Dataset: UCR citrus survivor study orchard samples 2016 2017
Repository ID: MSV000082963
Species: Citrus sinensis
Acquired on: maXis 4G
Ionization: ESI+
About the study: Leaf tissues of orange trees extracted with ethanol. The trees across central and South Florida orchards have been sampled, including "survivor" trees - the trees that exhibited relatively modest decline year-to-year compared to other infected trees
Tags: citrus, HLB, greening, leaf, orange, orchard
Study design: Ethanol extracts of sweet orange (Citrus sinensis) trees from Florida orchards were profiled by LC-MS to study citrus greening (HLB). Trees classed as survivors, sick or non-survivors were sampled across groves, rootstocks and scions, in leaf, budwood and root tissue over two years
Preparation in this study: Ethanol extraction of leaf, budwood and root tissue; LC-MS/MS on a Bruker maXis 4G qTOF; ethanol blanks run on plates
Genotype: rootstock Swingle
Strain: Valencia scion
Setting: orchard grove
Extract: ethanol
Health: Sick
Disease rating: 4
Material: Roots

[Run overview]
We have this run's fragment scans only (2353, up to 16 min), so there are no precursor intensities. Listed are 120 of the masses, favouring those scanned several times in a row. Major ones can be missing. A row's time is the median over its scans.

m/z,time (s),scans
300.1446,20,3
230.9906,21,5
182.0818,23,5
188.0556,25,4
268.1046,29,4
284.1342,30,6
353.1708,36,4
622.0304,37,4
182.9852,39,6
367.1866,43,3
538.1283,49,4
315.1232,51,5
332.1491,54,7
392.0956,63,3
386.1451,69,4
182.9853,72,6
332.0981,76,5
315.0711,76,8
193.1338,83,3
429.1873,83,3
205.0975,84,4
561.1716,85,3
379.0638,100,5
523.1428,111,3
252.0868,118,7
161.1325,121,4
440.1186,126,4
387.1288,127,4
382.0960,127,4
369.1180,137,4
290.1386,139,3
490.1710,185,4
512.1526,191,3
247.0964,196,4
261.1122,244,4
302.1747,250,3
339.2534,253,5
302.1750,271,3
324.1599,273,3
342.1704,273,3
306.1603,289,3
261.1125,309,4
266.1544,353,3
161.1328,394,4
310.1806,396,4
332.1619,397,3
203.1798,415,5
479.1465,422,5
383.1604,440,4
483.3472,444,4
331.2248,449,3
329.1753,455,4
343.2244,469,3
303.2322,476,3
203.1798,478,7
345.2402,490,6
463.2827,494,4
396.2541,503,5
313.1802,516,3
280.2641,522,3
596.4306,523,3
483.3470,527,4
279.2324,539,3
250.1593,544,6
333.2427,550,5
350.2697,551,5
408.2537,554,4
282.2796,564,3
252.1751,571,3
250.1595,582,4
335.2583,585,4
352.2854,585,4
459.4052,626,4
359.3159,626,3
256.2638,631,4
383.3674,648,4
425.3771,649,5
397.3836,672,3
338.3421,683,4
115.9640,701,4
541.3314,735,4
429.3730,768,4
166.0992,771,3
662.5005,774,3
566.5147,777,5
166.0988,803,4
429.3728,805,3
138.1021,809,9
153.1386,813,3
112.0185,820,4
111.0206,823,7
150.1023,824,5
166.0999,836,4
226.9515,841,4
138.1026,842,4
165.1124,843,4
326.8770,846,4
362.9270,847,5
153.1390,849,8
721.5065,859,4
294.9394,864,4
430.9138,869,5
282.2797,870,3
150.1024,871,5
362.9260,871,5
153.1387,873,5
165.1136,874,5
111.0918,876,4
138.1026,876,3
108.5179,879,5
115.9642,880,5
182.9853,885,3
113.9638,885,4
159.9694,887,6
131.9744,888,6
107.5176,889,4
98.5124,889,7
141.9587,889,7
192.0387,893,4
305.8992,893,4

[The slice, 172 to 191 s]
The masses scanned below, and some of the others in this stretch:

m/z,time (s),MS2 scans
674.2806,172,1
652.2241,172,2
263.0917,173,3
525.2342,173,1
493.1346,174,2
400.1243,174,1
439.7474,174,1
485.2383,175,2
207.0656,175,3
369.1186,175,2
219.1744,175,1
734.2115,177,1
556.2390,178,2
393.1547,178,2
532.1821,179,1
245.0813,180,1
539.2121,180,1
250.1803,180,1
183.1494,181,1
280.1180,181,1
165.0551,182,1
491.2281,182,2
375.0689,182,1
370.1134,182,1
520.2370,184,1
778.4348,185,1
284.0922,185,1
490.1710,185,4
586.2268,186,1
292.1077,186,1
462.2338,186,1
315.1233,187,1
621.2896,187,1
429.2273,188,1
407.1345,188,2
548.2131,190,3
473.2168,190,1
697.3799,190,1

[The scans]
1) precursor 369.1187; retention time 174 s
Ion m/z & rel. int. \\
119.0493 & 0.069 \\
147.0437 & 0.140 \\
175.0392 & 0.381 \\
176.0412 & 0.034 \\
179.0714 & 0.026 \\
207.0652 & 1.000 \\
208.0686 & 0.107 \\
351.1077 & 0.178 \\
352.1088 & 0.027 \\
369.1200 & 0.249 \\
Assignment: The ion is C17H21O9+.
Peak assignments:
- 369.1200: C17H21O9+ (precursor)
- 351.1077: C17H19O8+
- 207.0652: C11H11O4+
- 175.0392: C10H7O3+
- 147.0437: C9H7O2+
- 119.0493: C8H7O+

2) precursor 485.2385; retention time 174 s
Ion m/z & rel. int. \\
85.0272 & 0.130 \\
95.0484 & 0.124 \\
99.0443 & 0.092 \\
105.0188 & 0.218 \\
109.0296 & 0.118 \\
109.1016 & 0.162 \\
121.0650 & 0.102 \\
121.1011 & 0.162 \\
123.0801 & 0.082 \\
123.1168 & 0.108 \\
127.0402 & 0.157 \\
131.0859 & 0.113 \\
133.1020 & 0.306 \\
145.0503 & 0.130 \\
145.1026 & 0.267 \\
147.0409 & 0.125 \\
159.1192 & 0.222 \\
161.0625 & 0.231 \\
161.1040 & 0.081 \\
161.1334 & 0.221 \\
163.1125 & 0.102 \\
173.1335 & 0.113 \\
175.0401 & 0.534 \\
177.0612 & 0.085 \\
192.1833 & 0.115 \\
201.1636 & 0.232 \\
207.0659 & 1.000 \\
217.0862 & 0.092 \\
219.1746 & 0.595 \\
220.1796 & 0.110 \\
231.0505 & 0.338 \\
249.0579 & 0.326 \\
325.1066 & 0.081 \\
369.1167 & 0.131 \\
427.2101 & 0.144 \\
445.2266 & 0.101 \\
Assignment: Likely formula C24H36O10 ([M+H]+, ion C24H37O10+). Likely class: Prenol lipids.
Peak assignments:
- 231.0505: C9H11O7+
- 219.1746: C15H23O+
- 217.0862: C13H13O3+
- 207.0659: C11H11O4+
- 201.1636: C15H21+
- 175.0401: C10H7O3+
- 173.1335: C13H17+
- 163.1125: C11H15O+
- 161.1334: C12H17+
- 145.0503: C6H9O4+
- 133.1020: C10H13+
- 131.0859: C10H11+
- 123.1168: C9H15+
- 123.0801: C8H11O+
- 121.1011: C9H13+
- 121.0650: C8H9O+
- 109.1016: C8H13+
- 105.0188: C3H5O4+
- 99.0443: C5H7O2+
- 95.0484: C6H7O+

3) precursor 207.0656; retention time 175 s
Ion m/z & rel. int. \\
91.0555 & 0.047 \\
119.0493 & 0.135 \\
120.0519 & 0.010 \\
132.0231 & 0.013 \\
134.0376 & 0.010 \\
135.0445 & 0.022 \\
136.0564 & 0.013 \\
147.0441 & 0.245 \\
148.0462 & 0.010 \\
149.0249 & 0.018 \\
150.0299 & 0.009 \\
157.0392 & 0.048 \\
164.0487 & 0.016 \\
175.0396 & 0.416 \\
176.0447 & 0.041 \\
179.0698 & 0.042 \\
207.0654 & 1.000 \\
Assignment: The ion is C11H11O4+. Likely class: Cinnamic acids and derivatives.
Peak assignments:
- 207.0654: C11H11O4+ (precursor)
- 179.0698: C10H11O3+
- 175.0396: C10H7O3+
- 147.0441: C9H7O2+
- 135.0445: C8H7O2+
- 119.0493: C8H7O+

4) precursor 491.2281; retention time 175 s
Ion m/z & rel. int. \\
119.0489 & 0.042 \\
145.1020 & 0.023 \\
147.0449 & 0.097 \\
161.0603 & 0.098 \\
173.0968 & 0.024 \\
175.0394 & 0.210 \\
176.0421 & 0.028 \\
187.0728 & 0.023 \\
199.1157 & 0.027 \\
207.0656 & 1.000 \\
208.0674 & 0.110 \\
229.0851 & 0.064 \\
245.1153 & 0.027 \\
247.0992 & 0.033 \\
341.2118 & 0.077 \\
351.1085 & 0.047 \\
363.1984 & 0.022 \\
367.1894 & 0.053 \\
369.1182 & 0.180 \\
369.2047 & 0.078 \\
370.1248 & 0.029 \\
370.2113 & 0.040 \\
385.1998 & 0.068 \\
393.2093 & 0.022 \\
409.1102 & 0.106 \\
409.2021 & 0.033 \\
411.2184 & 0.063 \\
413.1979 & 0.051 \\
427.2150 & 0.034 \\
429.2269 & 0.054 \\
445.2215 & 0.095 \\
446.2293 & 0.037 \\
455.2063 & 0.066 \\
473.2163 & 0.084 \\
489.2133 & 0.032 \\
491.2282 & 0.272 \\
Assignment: Ion formula probably C26H35O9+.
Peak assignments:
- 491.2282: C26H35O9+ (precursor)
- 473.2163: C26H33O8+
- 455.2063: C26H31O7+
- 445.2215: C25H33O7+
- 429.2269: C25H33O6+
- 369.1182: C17H21O9+
- 351.1085: C17H19O8+
- 341.2118: C22H29O3+
- 207.0656: C11H11O4+
- 175.0394: C10H7O3+
- 161.0603: C10H9O2+
- 147.0449: C9H7O2+
- 119.0489: C8H7O+

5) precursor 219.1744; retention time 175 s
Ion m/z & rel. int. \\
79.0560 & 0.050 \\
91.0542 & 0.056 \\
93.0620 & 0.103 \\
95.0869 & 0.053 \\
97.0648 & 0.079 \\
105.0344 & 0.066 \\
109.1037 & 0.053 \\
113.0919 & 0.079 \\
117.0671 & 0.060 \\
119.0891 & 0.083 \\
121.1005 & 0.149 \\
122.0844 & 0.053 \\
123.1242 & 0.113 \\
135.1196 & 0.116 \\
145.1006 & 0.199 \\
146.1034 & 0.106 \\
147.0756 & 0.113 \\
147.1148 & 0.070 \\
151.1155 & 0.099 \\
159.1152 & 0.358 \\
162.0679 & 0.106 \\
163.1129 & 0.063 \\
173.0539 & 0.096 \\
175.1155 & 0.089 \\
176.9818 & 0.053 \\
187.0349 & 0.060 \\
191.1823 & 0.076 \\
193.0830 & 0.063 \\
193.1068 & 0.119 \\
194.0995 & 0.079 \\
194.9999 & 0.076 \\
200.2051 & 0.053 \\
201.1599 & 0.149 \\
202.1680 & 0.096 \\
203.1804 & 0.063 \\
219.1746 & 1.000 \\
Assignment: The ion is C15H23O+.

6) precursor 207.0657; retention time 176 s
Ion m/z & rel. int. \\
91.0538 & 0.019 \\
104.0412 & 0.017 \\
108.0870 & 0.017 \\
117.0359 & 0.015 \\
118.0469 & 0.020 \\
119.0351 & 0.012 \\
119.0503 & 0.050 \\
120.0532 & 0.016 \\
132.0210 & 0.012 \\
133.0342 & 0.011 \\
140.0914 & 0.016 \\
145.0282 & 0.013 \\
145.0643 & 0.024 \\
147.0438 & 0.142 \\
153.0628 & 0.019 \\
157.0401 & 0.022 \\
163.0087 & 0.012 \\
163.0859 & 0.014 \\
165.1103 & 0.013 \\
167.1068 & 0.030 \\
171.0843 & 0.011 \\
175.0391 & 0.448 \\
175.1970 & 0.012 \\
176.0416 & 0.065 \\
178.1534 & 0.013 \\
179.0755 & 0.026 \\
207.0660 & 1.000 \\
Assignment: [M+H-H2O]+ of C11H12O5, probably Sinapic acid, COc1cc(C=CC(=O)O)cc(OC)c1O. Likely class: Cinnamic acids and derivatives. A better scan would help confirm this.
Peak assignments:
- 207.0660: C11H11O4+ (precursor)
- 175.0391: C10H7O3+
- 147.0438: C9H7O2+ coumaroyl acylium
- 145.0643: C10H9O+
- 91.0538: C7H7+ benzyl/tropylium
Candidates for C11H12O5 [M+H-H2O]+, with the chance of each:
- Sinapic acid, COc1cc(C=CC(=O)O)cc(OC)c1O (0.83)
- other (0.17)

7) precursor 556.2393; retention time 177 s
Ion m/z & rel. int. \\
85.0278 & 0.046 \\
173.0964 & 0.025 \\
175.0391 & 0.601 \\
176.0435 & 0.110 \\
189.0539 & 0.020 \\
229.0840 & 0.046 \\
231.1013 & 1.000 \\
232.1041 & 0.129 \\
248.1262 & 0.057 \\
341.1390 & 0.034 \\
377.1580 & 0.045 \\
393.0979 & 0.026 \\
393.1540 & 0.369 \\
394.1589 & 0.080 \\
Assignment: Likely formula C26H34O12 ([M+NH4]+, ion C26H38NO12+). Likely class: Coumarins and derivatives.
Peak assignments:
- 393.1540: C20H25O8+
- 231.1013: C14H15O3+
- 175.0391: C10H7O3+
- 85.0278: C4H5O2+
Candidates for C26H34O12 [M+NH4]+, with the chance of each:
- CC(C)=CCc1c(OC2OC(COC3OC(C)C(O)C(O)C3O)C(O)C(O)C2O)ccc2ccc(=O)oc12 (in silico) (0.15)
- CC(C)=CCc1cc2ccc(=O)oc2cc1OC1OC(COC2OC(C)C(O)C(O)C2O)C(O)C(O)C1O (in silico) (0.05)
- other (0.80)

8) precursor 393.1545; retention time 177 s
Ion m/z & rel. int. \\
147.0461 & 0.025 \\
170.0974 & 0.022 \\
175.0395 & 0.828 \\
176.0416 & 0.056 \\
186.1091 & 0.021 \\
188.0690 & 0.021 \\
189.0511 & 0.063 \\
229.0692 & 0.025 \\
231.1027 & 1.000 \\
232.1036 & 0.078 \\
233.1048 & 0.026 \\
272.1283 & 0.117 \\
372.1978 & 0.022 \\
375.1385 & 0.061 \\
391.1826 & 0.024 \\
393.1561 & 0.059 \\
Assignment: Likely formula C20H24O8 ([M+H]+, ion C20H25O8+). Likely class: Coumarins and derivatives.
Peak assignments:
- 393.1561: C20H25O8+ (precursor)
- 231.1027: C14H15O3+
- 175.0395: C10H7O3+
Candidates for C20H24O8 [M+H]+, with the chance of each:
- CC(C)=CCc1cc2ccc(=O)oc2cc1OC1OC(CO)C(O)C(O)C1O (0.14)
- CC(C)=CCc1c(OC2(O)C(CO)OCC(O)C2O)ccc2ccc(=O)oc12 (0.07)
- CC(C)=CCc1ccc2oc(=O)c(OC3OC(CO)C(O)C(O)C3O)cc2c1 (0.05)
- CC(C)=CCc1c(OC2OC(CO)C(O)C(O)C2O)ccc2ccc(=O)oc12 (0.04)
- other (0.70)

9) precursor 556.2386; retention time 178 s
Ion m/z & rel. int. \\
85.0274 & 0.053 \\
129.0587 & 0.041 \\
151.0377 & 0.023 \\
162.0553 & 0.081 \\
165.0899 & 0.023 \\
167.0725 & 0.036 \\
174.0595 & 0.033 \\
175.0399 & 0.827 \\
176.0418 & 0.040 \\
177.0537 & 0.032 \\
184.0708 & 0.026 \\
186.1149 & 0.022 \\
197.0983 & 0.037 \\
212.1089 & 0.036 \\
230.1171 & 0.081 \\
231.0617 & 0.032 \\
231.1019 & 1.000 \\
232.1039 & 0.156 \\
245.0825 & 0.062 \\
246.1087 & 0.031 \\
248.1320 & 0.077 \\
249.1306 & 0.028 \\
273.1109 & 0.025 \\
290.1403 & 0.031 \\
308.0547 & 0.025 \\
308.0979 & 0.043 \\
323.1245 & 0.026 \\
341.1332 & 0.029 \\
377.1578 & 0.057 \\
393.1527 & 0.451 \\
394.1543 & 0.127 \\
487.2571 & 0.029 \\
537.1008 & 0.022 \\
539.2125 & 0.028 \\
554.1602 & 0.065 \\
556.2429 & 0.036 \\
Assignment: Ion formula probably C26H38NO12+. This ion alone may not settle the call.
Peak assignments:
- 556.2429: C26H38NO12+ (precursor)
- 308.0979: C11H18NO9+
- 231.1019: C14H15O3+
- 230.1171: C14H16NO2+
- 175.0399: C10H7O3+
- 162.0553: C9H8NO2+

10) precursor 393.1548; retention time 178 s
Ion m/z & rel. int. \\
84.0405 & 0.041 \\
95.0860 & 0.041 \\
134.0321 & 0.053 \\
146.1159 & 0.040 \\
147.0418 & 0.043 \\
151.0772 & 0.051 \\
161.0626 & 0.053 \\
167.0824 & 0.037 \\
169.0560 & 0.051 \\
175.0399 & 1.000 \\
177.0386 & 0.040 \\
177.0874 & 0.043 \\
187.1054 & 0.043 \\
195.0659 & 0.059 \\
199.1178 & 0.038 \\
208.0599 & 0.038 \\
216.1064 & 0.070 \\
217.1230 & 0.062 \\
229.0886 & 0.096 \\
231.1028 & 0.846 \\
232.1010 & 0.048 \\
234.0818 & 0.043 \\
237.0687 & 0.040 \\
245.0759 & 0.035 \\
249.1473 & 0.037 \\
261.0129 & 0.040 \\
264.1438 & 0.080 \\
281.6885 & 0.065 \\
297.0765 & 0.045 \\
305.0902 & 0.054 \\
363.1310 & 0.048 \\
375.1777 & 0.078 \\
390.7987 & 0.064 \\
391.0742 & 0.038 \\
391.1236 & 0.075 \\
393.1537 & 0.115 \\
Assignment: Likely formula C20H24O8 ([M+H]+, ion C20H25O8+).
Peak assignments:
- 393.1537: C20H25O8+ (precursor)
- 297.0765: C17H13O5+
- 231.1028: C14H15O3+
- 217.1230: C14H17O2+
- 195.0659: C10H11O4+
- 175.0399: C10H7O3+
- 95.0860: C7H11+

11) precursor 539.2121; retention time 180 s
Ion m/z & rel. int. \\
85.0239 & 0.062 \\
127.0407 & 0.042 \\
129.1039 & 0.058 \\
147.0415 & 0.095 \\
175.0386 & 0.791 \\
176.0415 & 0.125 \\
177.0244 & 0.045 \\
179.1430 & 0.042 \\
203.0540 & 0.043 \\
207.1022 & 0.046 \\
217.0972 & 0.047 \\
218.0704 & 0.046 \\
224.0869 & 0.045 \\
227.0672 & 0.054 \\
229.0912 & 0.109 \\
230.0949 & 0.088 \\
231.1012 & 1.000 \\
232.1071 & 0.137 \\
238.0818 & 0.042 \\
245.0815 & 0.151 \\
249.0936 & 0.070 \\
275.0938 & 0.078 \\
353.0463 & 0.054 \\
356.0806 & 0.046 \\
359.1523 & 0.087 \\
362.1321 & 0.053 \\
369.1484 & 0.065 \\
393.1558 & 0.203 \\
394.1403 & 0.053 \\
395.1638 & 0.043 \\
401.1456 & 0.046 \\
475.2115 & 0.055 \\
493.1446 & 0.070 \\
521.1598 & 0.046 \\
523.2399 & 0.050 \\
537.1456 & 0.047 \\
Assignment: Appears at about the same time as scan 7, and together they fit one molecule, C26H34O12, as [M+NH4]+ there and [M+H]+ here. The ion is then C26H35O12+.
Peak assignments:
- 401.1456: C18H25O10+
- 393.1558: C20H25O8+
- 245.0815: C14H13O4+
- 231.1012: C14H15O3+
- 229.0912: C7H17O8+
- 207.1022: C12H15O3+
- 179.1430: C12H19O+
- 175.0386: C10H7O3+

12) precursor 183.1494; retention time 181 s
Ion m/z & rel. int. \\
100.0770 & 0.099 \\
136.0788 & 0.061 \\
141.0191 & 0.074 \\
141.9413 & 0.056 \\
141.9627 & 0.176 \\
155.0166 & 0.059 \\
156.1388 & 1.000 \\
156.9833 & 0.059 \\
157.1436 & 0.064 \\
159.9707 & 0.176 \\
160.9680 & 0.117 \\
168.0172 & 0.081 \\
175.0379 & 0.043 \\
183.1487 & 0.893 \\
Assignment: Likely formula C10H18N2O ([M+H]+, ion C10H19N2O+). A better scan would help confirm this.
Peak assignments:
- 183.1487: C10H19N2O+ (precursor)
- 156.1388: C9H18NO+

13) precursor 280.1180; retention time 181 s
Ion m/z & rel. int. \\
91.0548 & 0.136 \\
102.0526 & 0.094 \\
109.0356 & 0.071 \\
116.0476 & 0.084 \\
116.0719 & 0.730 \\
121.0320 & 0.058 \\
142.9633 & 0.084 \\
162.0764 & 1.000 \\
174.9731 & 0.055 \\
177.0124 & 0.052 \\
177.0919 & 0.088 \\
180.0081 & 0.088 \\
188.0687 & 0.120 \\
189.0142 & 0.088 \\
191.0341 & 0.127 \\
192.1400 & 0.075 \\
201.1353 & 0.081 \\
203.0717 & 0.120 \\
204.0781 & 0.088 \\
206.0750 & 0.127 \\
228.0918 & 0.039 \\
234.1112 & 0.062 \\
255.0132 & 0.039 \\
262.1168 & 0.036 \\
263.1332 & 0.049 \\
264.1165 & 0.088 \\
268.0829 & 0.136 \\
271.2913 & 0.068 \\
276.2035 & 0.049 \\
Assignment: Likely formula C14H17NO5 ([M+H]+, ion C14H18NO5+).
Peak assignments:
- 191.0341: C10H7O4+
- 177.0919: C11H13O2+
- 162.0764: C6H12NO4+
- 91.0548: C7H7+

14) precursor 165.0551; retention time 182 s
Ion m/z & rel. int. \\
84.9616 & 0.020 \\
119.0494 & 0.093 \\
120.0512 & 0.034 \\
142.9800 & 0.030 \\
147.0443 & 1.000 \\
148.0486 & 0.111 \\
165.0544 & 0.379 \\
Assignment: The ion is C9H9O3+. Likely class: Cinnamic acids and derivatives.
Peak assignments:
- 165.0544: C9H9O3+ (precursor)
- 147.0443: C9H7O2+
- 119.0494: C8H7O+

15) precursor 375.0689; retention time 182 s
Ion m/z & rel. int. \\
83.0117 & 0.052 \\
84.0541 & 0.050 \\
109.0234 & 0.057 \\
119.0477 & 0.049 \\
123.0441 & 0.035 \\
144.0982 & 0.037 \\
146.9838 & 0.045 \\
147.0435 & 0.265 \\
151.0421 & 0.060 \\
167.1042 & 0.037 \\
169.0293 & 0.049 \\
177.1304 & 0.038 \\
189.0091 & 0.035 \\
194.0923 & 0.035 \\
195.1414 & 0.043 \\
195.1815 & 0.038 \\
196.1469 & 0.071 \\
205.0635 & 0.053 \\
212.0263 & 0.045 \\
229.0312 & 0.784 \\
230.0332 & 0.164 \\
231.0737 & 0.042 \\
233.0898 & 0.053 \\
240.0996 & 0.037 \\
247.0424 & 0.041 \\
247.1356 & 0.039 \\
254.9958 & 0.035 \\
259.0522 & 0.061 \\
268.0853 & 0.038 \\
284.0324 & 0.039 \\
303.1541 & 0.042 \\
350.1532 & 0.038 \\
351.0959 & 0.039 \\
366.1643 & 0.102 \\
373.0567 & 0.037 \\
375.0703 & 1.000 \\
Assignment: Likely formula C16H16O9 ([M+Na]+, ion C16H16NaO9+).
Peak assignments:
- 375.0703: C16H16NaO9+ (precursor)
- 229.0312: C7H10NaO7+
- 205.0635: C13H10NaO+
- 147.0435: C9H7O2+
- 123.0441: C7H7O2+
- 119.0477: C6H8NaO+
Candidates for C16H16O9 [M+Na]+, with the chance of each:
- COC(=O)CC(C(=O)O)C(OC(=O)C=Cc1ccc(O)cc1)C(=O)O (0.14)
- other (0.86)

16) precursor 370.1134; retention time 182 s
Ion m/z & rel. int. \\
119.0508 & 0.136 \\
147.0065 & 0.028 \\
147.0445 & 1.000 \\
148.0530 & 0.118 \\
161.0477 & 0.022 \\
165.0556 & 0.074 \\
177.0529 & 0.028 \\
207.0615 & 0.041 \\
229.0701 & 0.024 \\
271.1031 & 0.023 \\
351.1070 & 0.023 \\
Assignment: Elutes with scan 15, and the two masses fit one molecule, C16H16O9, as [M+Na]+ there and [M+NH4]+ here. So this ion is probably C16H20NO9+.
Peak assignments:
- 165.0556: C9H9O3+
- 148.0530: C9H8O2+•
- 147.0445: C9H7O2+

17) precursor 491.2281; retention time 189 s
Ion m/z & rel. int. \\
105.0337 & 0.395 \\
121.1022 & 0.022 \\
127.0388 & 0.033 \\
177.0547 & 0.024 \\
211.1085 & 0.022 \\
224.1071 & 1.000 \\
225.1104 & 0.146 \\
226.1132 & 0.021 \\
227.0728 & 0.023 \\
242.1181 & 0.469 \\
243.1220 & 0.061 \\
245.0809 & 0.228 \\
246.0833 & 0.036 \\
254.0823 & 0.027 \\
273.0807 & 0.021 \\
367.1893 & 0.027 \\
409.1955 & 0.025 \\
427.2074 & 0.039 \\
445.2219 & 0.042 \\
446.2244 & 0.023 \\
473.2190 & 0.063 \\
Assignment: Ion formula probably C26H35O9+. The call may need more than this one scan. Some main peaks are unassigned, so the spectrum may be mixed.

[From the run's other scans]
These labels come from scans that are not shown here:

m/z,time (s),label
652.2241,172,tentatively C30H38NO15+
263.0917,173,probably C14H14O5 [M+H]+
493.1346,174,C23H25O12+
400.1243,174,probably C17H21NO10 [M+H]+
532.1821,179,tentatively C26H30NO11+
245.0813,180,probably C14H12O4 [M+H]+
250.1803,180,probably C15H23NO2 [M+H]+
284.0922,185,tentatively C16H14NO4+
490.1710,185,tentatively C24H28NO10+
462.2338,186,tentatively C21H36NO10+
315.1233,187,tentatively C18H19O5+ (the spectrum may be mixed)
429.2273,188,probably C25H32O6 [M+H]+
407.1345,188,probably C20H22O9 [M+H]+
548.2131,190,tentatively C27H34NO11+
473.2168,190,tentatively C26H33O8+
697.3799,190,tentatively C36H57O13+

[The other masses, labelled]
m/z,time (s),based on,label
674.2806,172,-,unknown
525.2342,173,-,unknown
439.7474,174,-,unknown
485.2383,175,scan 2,probably C24H36O10 [M+H]+
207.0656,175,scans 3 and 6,"likely Sinapic acid, C11H12O5 [M+H-H2O]+"
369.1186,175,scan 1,C17H21O9+
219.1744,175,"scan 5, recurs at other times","probably C15H23O+ (perhaps background, or a peak's tail)"
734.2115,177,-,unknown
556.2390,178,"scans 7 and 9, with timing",probably [M+NH4]+ of the molecule that gives 539.2121 (C26H34O12)
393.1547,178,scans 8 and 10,probably C20H24O8 [M+H]+
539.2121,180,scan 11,probably C26H34O12 [M+H]+
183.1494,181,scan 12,probably C10H18N2O [M+H]+
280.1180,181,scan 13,probably C14H17NO5 [M+H]+
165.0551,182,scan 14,C9H9O3+
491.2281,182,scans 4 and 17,tentatively C26H35O9+
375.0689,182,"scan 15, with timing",probably [M+Na]+ of the molecule that gives 370.1134 (C16H16O9)
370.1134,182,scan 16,probably C16H16O9 [M+NH4]+
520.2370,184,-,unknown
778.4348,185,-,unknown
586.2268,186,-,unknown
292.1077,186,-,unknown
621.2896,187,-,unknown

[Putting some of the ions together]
- At 180 s, 2 masses probably come from one molecule, C26H34O12: 539.2121 [M+H]+ and 556.2390 [M+NH4]+.
- At 182 s, 2 masses probably come from one molecule, C16H16O9: 370.1134 [M+NH4]+ and 375.0689 [M+Na]+.